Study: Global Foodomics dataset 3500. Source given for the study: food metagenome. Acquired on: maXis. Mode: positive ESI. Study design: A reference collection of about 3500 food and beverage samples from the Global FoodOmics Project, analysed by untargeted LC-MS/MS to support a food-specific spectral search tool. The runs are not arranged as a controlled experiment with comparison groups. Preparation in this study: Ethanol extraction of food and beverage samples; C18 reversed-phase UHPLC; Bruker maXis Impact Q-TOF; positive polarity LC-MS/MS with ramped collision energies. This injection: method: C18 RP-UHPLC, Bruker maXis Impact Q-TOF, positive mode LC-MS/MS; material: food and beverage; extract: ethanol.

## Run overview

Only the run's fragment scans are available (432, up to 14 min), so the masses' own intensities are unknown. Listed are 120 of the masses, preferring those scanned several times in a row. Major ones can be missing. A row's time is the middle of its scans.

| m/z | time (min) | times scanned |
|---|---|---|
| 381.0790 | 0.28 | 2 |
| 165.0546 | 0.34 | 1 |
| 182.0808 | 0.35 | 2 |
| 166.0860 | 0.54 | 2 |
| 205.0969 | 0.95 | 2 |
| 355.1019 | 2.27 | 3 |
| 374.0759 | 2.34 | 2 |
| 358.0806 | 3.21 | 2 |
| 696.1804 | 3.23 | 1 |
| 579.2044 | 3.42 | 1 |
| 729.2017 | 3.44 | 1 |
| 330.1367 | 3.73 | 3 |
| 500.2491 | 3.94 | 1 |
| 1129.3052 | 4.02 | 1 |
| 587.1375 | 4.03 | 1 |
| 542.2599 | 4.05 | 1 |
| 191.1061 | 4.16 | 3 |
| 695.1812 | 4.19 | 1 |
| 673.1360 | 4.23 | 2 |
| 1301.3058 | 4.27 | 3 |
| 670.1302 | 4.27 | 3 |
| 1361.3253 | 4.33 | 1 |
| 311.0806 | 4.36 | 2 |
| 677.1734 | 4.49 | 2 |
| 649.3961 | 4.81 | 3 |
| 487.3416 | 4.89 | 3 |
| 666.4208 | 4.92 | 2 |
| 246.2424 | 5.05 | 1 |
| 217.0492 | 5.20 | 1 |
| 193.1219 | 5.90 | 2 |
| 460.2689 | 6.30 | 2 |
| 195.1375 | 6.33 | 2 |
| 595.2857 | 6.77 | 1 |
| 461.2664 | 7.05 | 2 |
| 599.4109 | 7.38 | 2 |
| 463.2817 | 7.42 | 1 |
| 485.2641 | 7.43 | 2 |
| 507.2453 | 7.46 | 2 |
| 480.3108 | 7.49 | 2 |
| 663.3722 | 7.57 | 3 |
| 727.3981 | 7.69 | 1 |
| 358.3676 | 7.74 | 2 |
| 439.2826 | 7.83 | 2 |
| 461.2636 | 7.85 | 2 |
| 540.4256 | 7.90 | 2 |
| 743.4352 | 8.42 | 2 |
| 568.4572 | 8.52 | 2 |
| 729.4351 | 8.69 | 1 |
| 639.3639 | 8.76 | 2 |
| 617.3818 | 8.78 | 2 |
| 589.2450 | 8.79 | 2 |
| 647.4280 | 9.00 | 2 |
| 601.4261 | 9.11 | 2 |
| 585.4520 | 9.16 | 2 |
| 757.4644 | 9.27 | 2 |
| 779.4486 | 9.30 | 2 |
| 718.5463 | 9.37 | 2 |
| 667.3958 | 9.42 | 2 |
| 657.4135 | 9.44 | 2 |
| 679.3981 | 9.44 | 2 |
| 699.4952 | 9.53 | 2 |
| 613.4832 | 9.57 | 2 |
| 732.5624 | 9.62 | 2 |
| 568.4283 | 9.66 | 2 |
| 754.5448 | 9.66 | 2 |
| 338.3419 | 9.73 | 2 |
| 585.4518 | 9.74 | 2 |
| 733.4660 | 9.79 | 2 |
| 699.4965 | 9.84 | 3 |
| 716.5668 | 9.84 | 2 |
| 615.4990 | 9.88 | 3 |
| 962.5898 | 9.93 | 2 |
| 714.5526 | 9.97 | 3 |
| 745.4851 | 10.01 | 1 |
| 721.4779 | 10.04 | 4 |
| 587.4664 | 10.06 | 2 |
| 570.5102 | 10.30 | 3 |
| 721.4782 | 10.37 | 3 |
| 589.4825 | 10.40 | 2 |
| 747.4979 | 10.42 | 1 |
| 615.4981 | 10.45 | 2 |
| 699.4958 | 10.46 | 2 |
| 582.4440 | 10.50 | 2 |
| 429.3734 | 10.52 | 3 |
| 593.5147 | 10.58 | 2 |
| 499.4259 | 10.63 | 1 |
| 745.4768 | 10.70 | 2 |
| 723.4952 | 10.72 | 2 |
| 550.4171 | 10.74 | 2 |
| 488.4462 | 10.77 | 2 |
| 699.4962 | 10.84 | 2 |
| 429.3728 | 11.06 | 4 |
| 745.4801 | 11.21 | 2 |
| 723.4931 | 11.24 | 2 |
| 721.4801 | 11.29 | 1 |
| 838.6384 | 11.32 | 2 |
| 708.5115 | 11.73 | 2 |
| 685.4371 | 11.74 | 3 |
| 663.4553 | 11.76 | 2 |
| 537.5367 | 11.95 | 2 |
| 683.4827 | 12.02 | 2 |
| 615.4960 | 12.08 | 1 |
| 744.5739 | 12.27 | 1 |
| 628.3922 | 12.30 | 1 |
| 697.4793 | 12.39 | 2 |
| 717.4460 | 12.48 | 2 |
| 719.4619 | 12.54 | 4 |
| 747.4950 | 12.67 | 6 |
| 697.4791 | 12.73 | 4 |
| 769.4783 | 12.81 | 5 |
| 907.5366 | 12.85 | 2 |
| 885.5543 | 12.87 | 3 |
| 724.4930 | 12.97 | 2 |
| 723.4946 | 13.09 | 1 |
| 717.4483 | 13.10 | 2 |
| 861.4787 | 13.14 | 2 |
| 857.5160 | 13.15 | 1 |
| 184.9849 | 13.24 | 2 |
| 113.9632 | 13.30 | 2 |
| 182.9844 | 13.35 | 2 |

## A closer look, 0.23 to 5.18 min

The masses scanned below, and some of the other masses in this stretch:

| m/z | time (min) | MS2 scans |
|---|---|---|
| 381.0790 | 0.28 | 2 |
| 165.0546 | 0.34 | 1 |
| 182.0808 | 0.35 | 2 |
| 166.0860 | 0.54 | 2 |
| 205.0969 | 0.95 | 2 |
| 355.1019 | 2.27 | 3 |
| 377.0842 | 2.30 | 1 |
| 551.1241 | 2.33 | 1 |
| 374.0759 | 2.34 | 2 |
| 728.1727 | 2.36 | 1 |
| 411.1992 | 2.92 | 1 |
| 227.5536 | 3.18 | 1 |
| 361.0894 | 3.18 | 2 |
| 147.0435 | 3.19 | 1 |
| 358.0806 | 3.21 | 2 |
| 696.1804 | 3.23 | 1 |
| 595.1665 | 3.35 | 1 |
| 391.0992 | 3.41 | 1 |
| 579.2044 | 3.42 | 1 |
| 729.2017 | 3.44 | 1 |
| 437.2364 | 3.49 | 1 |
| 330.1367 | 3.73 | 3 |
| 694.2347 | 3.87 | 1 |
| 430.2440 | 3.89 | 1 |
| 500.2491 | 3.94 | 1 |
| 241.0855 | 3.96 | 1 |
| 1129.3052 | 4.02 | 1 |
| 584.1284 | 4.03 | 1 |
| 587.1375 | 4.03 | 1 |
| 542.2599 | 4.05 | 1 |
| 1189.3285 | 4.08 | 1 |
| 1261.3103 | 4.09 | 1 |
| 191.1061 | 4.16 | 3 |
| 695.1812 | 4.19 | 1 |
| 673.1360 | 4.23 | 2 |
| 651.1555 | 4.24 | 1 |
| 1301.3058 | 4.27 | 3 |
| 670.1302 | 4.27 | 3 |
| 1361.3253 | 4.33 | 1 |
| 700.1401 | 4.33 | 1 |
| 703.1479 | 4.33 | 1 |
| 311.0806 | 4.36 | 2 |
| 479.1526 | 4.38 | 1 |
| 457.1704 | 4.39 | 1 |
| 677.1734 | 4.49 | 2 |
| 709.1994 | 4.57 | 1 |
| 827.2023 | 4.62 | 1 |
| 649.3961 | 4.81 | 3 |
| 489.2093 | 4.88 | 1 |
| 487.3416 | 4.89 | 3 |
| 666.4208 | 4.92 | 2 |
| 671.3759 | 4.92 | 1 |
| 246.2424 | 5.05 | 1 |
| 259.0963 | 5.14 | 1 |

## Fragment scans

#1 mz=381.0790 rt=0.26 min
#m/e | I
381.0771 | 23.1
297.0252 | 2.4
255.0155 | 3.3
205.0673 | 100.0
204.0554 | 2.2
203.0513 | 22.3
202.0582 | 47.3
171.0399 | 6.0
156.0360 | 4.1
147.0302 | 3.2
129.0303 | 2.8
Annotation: Tentative composition C15H18NaO10+. This scan alone may not settle the call.

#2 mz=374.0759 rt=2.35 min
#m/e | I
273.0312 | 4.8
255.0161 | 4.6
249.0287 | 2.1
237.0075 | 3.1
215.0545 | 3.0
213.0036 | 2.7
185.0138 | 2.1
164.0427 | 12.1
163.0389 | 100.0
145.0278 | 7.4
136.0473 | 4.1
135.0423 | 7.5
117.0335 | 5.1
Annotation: No confident formula. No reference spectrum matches.

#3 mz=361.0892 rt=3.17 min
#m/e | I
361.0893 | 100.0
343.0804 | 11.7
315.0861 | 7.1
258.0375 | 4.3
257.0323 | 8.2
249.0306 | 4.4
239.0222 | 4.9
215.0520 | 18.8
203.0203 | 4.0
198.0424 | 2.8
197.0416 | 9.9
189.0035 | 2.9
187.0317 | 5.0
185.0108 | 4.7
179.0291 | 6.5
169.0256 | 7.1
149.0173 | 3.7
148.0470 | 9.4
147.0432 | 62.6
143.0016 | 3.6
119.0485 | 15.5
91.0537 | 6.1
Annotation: [M+Na]+ of C16H18O8; best candidate, uncertain: O=C(C=Cc1ccc(O)cc1)OC1CC(O)(C(=O)O)CC(O)C1O. Confidence 0.61.
Assigned peaks: 361.0893 C16H18NaO8+ (precursor) | 215.0520 C7H12NaO6+ (loss of C9H6O2) | 197.0416 C7H10NaO5+ (loss of C9H8O3) | 189.0035 C6H5O7+ (loss of C10H13NaO) | 169.0256 C9H6NaO2+ (loss of C7H12O6) | 147.0432 C9H7O2+ | 119.0485 C8H7O+ | 91.0537 C7H7+
Possible structures for C16H18O8 [M+Na]+ (probability): O=C(C=Cc1ccc(O)cc1)OC1CC(O)(C(=O)O)CC(O)C1O 0.61 | 4-P-Coumaroylquinic acid, O=C(C=Cc1ccc(O)cc1)OC1C(O)CC(O)(C(=O)O)CC1O 0.04 | other 0.35

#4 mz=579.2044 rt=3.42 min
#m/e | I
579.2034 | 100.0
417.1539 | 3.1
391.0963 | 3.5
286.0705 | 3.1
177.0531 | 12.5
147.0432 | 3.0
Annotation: Tentative formulas, best first: C23H35N2O15+ 0.09. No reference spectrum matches.

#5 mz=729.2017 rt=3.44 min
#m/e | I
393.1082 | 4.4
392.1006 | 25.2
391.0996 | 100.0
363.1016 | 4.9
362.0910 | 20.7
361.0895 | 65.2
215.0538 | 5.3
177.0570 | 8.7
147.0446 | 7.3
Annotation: Tentative composition C33H38NaO17+. Confidence 0.85.
Assigned peaks: 393.1082 C24H18NaO4+ | 363.1016 C25H15O3+ | 215.0538 C9H11O6+ | 147.0446 C9H7O2+

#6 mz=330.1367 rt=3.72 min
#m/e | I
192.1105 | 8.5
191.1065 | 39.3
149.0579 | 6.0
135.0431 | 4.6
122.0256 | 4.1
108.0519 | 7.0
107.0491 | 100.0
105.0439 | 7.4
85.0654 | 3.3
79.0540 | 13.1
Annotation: The ion is C15H24NO5S+. Confidence 0.91. Likely class: Carboxylic acids and derivatives. This scan alone may not settle the call.
Assigned peaks: 191.1065 C12H15O2+ (loss of C3H9NO3S) | 135.0431 C8H7O2+ (loss of C7H17NO3S) | 107.0491 C7H7O+ | 79.0540 C6H7+

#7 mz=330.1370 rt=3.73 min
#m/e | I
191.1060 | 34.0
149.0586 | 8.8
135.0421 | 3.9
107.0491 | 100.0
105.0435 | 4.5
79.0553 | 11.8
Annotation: The ion is C15H24NO5S+. Confidence 0.93. Likely class: Carboxylic acids and derivatives. This scan alone may not settle the call.
Assigned peaks: 191.1060 C12H15O2+ (loss of C3H9NO3S) | 149.0586 C9H9O2+ (loss of C6H15NO3S) | 107.0491 C7H7O+

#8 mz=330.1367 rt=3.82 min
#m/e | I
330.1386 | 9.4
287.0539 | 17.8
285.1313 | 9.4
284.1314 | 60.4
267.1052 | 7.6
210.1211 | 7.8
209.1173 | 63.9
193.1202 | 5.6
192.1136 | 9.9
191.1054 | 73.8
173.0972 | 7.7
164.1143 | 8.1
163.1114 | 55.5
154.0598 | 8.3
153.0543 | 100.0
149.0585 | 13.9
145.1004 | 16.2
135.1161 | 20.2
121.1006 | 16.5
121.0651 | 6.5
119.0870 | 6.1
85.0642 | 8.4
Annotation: Likely formula C15H23NO5S ([M+H]+, ion C15H24NO5S+). Confidence 0.86. Likely class: Carboxylic acids and derivatives.
Assigned peaks: 330.1386 C15H24NO5S+ (precursor) | 284.1314 C14H22NO3S+ (loss of CH2O2) | 267.1052 C14H19O3S+ (loss of CH5NO2) | 209.1173 C12H17O3+ (loss of C3H7NO2S) | 191.1054 C12H15O2+ (loss of C3H9NO3S) | 163.1114 C11H15O+ (loss of C4H9NO4S) | 153.0543 C8H9O3+ (loss of C7H15NO2S) | 149.0585 C9H9O2+ (loss of C6H15NO3S) | 145.1004 C11H13+ (loss of C4H11NO5S) | 135.1161 C10H15+ (loss of C5H9NO5S) | 121.1006 C9H13+ | 121.0651 C8H9O+ | 85.0642 C5H9O+

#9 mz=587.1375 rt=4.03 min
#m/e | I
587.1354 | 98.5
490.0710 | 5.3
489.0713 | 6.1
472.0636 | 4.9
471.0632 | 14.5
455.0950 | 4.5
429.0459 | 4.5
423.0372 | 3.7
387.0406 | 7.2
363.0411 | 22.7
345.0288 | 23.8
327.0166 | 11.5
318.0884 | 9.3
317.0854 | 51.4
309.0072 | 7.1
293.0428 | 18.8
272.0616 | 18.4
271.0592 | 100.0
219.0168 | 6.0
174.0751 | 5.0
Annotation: Likely formula C26H28O14 ([M+Na]+, ion C26H28NaO14+). Confidence 0.95.
Assigned peaks: 587.1354 C26H28NaO14+ (precursor) | 429.0459 C20H13O11+ | 271.0592 C15H11O5+

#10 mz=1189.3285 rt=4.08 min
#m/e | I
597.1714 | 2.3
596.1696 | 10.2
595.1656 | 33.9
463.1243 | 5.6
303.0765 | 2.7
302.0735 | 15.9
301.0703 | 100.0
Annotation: The ion is C54H61O30+. Confidence 0.95.
Assigned peaks: 463.1243 C22H23O11+ | 301.0703 C16H13O6+

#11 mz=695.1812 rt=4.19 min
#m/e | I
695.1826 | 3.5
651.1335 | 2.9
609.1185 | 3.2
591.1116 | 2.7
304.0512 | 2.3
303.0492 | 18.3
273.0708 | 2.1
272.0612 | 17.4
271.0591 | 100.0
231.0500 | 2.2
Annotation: Tentative composition C31H35O18+. Confidence 0.61.
Assigned peaks: 695.1826 C31H35O18+ (precursor) | 303.0492 C15H11O7+ | 271.0591 C15H11O5+
Possible structures (probability): Pelargonidin 3-(6''-succinylglucoside)-5-glucoside, O=C(O)CCC(=O)OCC1OC(Oc2cc3c(OC4OC(CO)C(O)C(O)C4O)cc(O)cc3[o+]c2-c2ccc(O)cc2)C(O)C(O)C1O as [M]+ 0.16 | O=C(O)CCC(=O)OCC1OC(Oc2cc3c(OC4OC(CO)C(O)C(O)C4O)cc(=O)cc-3oc2-c2ccc(O)cc2)C(O)C(O)C1O as [M+H]+ 0.09 | other 0.75

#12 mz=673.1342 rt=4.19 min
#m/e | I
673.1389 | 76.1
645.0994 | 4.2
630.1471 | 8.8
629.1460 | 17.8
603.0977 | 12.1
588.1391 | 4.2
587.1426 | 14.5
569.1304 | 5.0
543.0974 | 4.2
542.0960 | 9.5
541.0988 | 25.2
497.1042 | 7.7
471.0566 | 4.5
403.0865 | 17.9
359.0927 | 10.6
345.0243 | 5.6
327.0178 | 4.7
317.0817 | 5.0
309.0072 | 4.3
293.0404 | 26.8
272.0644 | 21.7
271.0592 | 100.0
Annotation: Tentatively Apigenin 7-O-(6''-malonyl-apiosyl-glucoside), O=C(O)CC(=O)OCC1OC(OCC2OC(Oc3cc(O)c4c(=O)cc(-c5ccc(O)cc5)oc4c3)C(O)C(O)C2O)C(O)C1O or a related isomer (C29H30O17, [M+Na]+). Confidence 0.50.
Assigned peaks: 673.1389 C29H30NaO17+ (precursor) | 629.1460 C28H30NaO15+ (loss of CO2) | 569.1304 C28H25O13+ | 541.0988 C26H21O13+ | 497.1042 C23H22NaO11+ (loss of C6H8O6) | 403.0865 C16H19O12+ | 345.0243 C16H9O9+ | 293.0404 C15H10NaO5+ | 271.0592 C15H11O5+

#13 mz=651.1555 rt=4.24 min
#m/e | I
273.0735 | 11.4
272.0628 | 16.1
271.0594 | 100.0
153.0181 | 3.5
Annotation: Appears at about the same time as scan 12, and the two masses fit one molecule, C29H30O17, as [M+Na]+ there and [M+H]+ here. So this ion is probably C29H31O17+.
Assigned peaks: 273.0735 C15H13O5+ | 271.0594 C15H11O5+
Possible structures (probability): Malonylapiin, O=C(O)CC(=O)OCC1OC(Oc2cc(O)c3c(=O)cc(-c4ccc(O)cc4)oc3c2)C(OC2OCC(O)(CO)C2O)C(O)C1O as [M+H]+ 0.14 | O=C(O)CC(=O)OCC1OC(Oc2cc3c(O)cc(O)cc3[o+]c2-c2ccc(O)cc2)C(OC2OCC(O)C(O)C2O)C(O)C1O as [M]+ 0.08 | Apigenin 7-O-(6''-malonyl-apiosyl-glucoside), O=C(O)CC(=O)OCC1OC(OCC2OC(Oc3cc(O)c4c(=O)cc(-c5ccc(O)cc5)oc4c3)C(O)C(O)C2O)C(O)C1O as [M+H]+ 0.05 | other 0.73

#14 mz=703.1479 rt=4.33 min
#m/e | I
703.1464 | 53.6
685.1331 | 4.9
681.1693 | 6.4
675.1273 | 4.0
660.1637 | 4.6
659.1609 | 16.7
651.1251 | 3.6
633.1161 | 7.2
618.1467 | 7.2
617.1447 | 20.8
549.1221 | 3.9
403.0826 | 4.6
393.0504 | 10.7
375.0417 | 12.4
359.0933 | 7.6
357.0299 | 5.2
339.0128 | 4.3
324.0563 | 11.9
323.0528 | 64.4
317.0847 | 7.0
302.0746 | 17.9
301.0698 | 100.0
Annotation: Likely formula C30H32O18 ([M+Na]+, ion C30H32NaO18+). Confidence 0.97.
Assigned peaks: 703.1464 C30H32NaO18+ (precursor) | 685.1331 C30H30NaO17+ (loss of H2O) | 617.1447 C27H30NaO15+ (loss of C3H2O3) | 393.0504 C10H17O16+ | 359.0933 C13H20NaO10+ | 301.0698 C16H13O6+
Possible structures for C30H32O18 [M+Na]+ (probability): COc1ccc(-c2cc(=O)c3c(O)cc(OC4OC(COC(=O)CC(=O)O)C(O)C(O)C4OC4OCC(O)(CO)C4O)cc3o2)cc1O (in silico) 0.14 | Chrysoeriol 7-O-(6''-malonyl-apiosyl-glucoside), COc1cc(-c2cc(=O)c3c(O)cc(OC4OC(COC(=O)CC(=O)O)C(O)C(O)C4OC4OCC(O)(CO)C4O)cc3o2)ccc1O 0.11 | other 0.75

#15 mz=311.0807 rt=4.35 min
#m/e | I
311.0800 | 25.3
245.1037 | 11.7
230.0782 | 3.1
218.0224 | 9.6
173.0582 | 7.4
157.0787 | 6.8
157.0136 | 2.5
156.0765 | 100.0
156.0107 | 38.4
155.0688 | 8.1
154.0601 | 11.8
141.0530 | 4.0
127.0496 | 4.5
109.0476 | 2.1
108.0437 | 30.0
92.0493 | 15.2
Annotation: Likely Sulfadimethoxine, COc1cc(NS(=O)(=O)c2ccc(N)cc2)nc(OC)n1 (C12H14N4O4S, [M+H]+). Confidence 0.79. Likely class: Benzene and substituted derivatives.
Assigned peaks: 311.0800 C12H15N4O4S+ (precursor) | 245.1037 C12H13N4O2+ (loss of H2O2S) | 218.0224 C6H8N3O4S+ from *S(=O)(=O)Nc1cc(OC)nc(OC)n1 | 156.0765 C6H10N3O2+ from *Nc1cc(OC)nc(OC)n1 | 156.0107 C6H6NO2S+ from *S(=O)(=O)c1ccc(N)cc1 | 154.0601 C6H8N3O2+ from *Nc1cc(OC)nc(OC)n1 | 127.0496 C5H7N2O2+ (loss of C7H8N2O2S) | 108.0437 C6H6NO+ | 92.0493 C6H6N+ from *c1ccc(N)cc1
Possible structures for C12H14N4O4S [M+H]+ (probability): Sulfadimethoxine, COc1cc(NS(=O)(=O)c2ccc(N)cc2)nc(OC)n1 0.79 | sulphamoprine, COc1cc(OC)nc(NS(=O)(=O)c2ccc(N)cc2)n1 0.09 | Sulfadoxine, COc1ncnc(NS(=O)(=O)c2ccc(N)cc2)c1OC 0.05 | other 0.07

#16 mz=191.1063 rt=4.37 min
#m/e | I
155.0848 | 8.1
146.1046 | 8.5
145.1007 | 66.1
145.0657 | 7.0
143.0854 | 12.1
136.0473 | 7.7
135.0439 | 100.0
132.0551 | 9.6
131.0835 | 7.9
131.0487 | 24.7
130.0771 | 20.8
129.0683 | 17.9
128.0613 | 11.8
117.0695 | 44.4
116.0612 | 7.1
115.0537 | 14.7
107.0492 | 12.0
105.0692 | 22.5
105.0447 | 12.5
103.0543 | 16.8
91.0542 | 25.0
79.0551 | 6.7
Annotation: The ion is C12H15O2+. Confidence 1.00.
Assigned peaks: 155.0848 C12H11+ (loss of 2 H2O) | 145.1007 C11H13+ (loss of CH2O2) | 143.0854 C11H11+ (loss of CH4O2) | 135.0439 C8H7O2+ (loss of C4H8) | 131.0487 C9H7O+ (loss of C3H8O) | 130.0771 C10H10+• | 128.0613 C10H8+• | 117.0695 C9H9+ (loss of C3H6O2) | 115.0537 C9H7+ (loss of C3H8O2) | 107.0492 C7H7O+ (loss of C5H8O) | 105.0692 C8H9+ (loss of C4H6O2) | 103.0543 C8H7+ (loss of C4H8O2) | 91.0542 C7H7+ (loss of C5H8O2)

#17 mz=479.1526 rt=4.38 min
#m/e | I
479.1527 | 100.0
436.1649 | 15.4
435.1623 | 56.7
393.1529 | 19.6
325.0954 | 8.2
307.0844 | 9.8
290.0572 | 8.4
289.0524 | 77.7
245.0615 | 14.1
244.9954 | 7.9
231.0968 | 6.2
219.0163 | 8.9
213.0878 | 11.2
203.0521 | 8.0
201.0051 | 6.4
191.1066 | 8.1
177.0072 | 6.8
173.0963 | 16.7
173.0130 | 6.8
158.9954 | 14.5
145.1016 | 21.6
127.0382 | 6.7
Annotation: Likely formula C21H28O11 ([M+Na]+, ion C21H28NaO11+). Confidence 0.99.
Assigned peaks: 479.1527 C21H28NaO11+ (precursor) | 435.1623 C20H28NaO9+ (loss of CO2) | 289.0524 C9H14NaO9+ (loss of C12H14O2) | 245.0615 C8H14NaO7+ | 213.0878 C12H14NaO2+ | 203.0521 C6H12NaO6+ | 191.1066 C12H15O2+ | 173.0963 C12H13O+ | 145.1016 C11H13+ | 127.0382 C6H7O3+

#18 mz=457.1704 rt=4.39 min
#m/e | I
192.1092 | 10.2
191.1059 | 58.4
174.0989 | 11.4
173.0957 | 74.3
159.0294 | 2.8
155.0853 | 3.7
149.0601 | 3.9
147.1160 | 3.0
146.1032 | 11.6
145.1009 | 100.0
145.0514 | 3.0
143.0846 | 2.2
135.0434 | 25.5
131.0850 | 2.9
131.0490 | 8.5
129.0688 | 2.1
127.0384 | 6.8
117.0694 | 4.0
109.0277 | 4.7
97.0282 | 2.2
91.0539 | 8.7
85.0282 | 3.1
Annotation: Comes out with scan 17, and the two masses fit one molecule, C21H28O11, as [M+Na]+ there and [M+H]+ here. So this ion is probably C21H29O11+.
Assigned peaks: 191.1059 C12H15O2+ | 173.0957 C12H13O+ | 145.1009 C11H13+ | 135.0434 C8H7O2+ | 131.0490 C9H7O+ | 127.0384 C6H7O3+ | 109.0277 C6H5O2+ | 91.0539 C7H7+

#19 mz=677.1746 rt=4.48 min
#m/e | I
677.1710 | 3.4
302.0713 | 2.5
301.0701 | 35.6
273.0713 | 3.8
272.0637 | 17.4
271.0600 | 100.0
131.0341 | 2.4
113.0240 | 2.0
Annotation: Tentative formulas, best first: C35H30N2NaO11+ 0.09. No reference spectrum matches.

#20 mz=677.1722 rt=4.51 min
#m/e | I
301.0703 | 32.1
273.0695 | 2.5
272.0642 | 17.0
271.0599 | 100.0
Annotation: Tentative formulas, best first: C28H37O17S+ 0.33. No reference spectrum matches.

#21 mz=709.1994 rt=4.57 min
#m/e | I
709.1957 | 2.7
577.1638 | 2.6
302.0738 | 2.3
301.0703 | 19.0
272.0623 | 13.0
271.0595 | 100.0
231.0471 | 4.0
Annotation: Tentative composition C32H37O18+. Confidence 0.51.
Assigned peaks: 709.1957 C32H37O18+ (precursor) | 301.0703 C16H13O6+ | 271.0595 C15H11O5+

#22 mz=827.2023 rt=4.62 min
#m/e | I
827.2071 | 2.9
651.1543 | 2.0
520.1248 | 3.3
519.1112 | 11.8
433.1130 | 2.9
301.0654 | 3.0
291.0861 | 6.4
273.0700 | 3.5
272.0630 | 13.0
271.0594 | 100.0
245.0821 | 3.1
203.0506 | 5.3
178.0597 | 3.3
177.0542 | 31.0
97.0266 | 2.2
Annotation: The ion is C39H39O20+. Confidence 0.93.
Assigned peaks: 827.2071 C39H39O20+ (precursor) | 519.1112 C24H23O13+ | 291.0861 C15H15O6+ | 271.0594 C15H11O5+ | 177.0542 C10H9O3+

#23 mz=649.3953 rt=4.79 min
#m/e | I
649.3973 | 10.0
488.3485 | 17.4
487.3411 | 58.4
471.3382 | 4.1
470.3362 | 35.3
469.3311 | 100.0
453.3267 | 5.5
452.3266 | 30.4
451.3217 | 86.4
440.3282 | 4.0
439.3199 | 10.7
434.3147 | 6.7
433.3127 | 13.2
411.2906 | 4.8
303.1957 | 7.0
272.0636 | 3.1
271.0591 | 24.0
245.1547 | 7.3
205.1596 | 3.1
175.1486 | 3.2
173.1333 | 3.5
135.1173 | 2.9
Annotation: Likely formula C36H56O10 ([M+H]+, ion C36H57O10+). Confidence 0.95.
Assigned peaks: 649.3973 C36H57O10+ (precursor) | 488.3485 C30H48O5+• | 487.3411 C30H47O5+ (loss of C6H10O5) | 469.3311 C30H45O4+ (loss of C6H12O6) | 451.3217 C30H43O3+ (loss of C6H14O7) | 439.3199 C29H43O3+ | 433.3127 C23H45O7+ | 411.2906 C27H39O3+ | 303.1957 C19H27O3+ | 271.0591 C15H11O5+

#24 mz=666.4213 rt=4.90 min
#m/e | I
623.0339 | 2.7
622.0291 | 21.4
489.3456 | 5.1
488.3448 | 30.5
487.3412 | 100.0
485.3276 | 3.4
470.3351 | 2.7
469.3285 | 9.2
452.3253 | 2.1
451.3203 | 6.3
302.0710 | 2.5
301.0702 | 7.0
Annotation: The ion is C36H60NO10+. This ion alone may not settle the call. Confidence 0.94.
Assigned peaks: 487.3412 C30H47O5+ (loss of C6H13NO5) | 469.3285 C30H45O4+ (loss of C6H15NO6) | 301.0702 C16H13O6+

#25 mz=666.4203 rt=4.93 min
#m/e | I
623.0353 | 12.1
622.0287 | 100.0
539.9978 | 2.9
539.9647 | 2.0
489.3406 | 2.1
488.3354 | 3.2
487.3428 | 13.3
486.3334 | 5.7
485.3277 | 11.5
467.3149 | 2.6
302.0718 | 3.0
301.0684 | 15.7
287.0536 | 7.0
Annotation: The ion is C36H60NO10+. This ion alone may not settle the call. Much of the strong signal is not assigned to this ion.

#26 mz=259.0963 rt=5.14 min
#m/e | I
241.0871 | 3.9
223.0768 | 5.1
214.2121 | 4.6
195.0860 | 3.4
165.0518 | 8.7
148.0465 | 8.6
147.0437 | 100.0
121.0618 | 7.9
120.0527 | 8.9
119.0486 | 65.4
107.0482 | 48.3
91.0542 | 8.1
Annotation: Likely Lunularic acid, O=C(O)c1c(O)cccc1CCc1ccc(O)cc1 (C15H14O4, [M+H]+). Confidence 0.73. Likely class: Stilbenes.
Assigned peaks: 147.0437 C9H7O2+ (loss of C6H8O2) | 119.0486 C8H7O+ (loss of C7H8O3) | 107.0482 C7H7O+ hydroxybenzyl | 91.0542 C7H7+ benzyl/tropylium
Possible structures for C15H14O4 [M+H]+ (probability): Lunularic acid, O=C(O)c1c(O)cccc1CCc1ccc(O)cc1 0.73 | other 0.27

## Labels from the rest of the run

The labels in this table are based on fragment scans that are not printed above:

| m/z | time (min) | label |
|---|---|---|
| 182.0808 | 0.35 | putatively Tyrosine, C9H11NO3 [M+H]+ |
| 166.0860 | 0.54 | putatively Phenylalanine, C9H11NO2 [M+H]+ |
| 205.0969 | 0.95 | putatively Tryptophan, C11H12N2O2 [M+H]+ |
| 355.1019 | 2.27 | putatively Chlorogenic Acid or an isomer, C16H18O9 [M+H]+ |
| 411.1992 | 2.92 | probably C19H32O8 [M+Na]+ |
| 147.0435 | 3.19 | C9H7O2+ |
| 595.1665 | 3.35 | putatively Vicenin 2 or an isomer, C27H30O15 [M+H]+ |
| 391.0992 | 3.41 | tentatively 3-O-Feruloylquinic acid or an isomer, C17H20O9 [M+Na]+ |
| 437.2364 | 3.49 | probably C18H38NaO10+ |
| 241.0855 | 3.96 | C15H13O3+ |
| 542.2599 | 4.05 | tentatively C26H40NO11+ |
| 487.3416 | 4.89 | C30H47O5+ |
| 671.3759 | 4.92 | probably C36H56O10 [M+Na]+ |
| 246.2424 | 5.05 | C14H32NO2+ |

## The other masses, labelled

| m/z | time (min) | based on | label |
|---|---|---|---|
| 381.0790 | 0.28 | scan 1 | tentatively C15H18NaO10+ |
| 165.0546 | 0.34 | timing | probably [M+H-NH3]+ of the molecule that gives 182.0808 (putatively Tyrosine) |
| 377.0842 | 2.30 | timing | probably [M+Na]+ of the molecule that gives 355.1019 (putatively Chlorogenic Acid or an isomer) |
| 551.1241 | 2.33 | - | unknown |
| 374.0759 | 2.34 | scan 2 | unknown |
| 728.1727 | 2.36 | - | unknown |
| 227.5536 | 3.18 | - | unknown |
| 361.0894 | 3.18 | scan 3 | tentatively O=C(C=Cc1ccc(O)cc1)OC1CC(O)(C(=O)O)CC(O)C1O, C16H18O8 [M+Na]+ |
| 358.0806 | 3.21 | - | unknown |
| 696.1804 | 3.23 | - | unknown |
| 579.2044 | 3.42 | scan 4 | unknown |
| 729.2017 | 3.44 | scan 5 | tentatively C33H38NaO17+ |
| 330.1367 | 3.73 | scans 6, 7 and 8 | probably C15H23NO5S [M+H]+ |
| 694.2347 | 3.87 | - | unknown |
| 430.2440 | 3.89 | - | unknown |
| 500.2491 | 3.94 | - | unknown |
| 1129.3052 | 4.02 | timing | probably [2M+H]+ of the molecule that gives 587.1375 (C26H28O14) |
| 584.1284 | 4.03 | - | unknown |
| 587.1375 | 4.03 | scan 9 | probably C26H28O14 [M+Na]+ |
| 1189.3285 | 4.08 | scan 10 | C54H61O30+ |
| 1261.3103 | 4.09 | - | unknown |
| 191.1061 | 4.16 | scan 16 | C12H15O2+ |
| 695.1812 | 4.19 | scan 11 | tentatively C31H35O18+ |
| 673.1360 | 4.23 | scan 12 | tentatively Apigenin 7-O-(6''-malonyl-apiosyl-glucoside) or an isomer, C29H30O17 [M+Na]+ |
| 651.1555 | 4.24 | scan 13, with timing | probably [M+H]+ of the molecule that gives 673.1360 (tentatively Apigenin 7-O-(6''-malonyl-apiosyl-glucoside) or an isomer) |
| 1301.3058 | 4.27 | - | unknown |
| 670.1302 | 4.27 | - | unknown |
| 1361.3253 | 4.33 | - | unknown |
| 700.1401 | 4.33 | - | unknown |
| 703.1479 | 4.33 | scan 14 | probably C30H32O18 [M+Na]+ |
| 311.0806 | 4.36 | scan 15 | likely Sulfadimethoxine, C12H14N4O4S [M+H]+, often an added standard |
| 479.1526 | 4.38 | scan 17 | probably C21H28O11 [M+Na]+ |
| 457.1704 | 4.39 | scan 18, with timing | probably [M+H]+ of the molecule that gives 479.1526 (C21H28O11) |
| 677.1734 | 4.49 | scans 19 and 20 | unknown |
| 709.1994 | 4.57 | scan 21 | tentatively C32H37O18+ |
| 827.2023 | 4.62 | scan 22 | C39H39O20+ |
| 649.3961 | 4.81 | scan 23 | probably C36H56O10 [M+H]+ |
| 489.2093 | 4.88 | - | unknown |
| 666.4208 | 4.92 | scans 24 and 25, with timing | probably [M+NH4]+ of the molecule that gives 671.3759 (C36H56O10) |
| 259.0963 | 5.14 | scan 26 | likely Lunularic acid, C15H14O4 [M+H]+ |

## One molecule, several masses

- At 0.35 min, 2 masses probably come from one molecule, putatively Tyrosine (C9H11NO3): 182.0808 [M+H]+ and 165.0546 [M+H-NH3]+.
- At 2.27 min, 2 masses probably come from one molecule, putatively Chlorogenic Acid or an isomer (C16H18O9): 355.1019 [M+H]+ and 377.0842 [M+Na]+.
- At 4.03 min, 2 masses probably come from one molecule, C26H28O14: 587.1375 [M+Na]+ and 1129.3052 [2M+H]+.
- At 4.23 min, 2 masses probably come from one molecule, tentatively Apigenin 7-O-(6''-malonyl-apiosyl-glucoside) or an isomer (C29H30O17): 673.1360 [M+Na]+ and 651.1555 [M+H]+.
- At 4.38 min, 2 masses probably come from one molecule, C21H28O11: 479.1526 [M+Na]+ and 457.1704 [M+H]+.
- At 4.92 min, 2 masses probably come from one molecule, C36H56O10: 671.3759 [M+Na]+ and 666.4208 [M+NH4]+.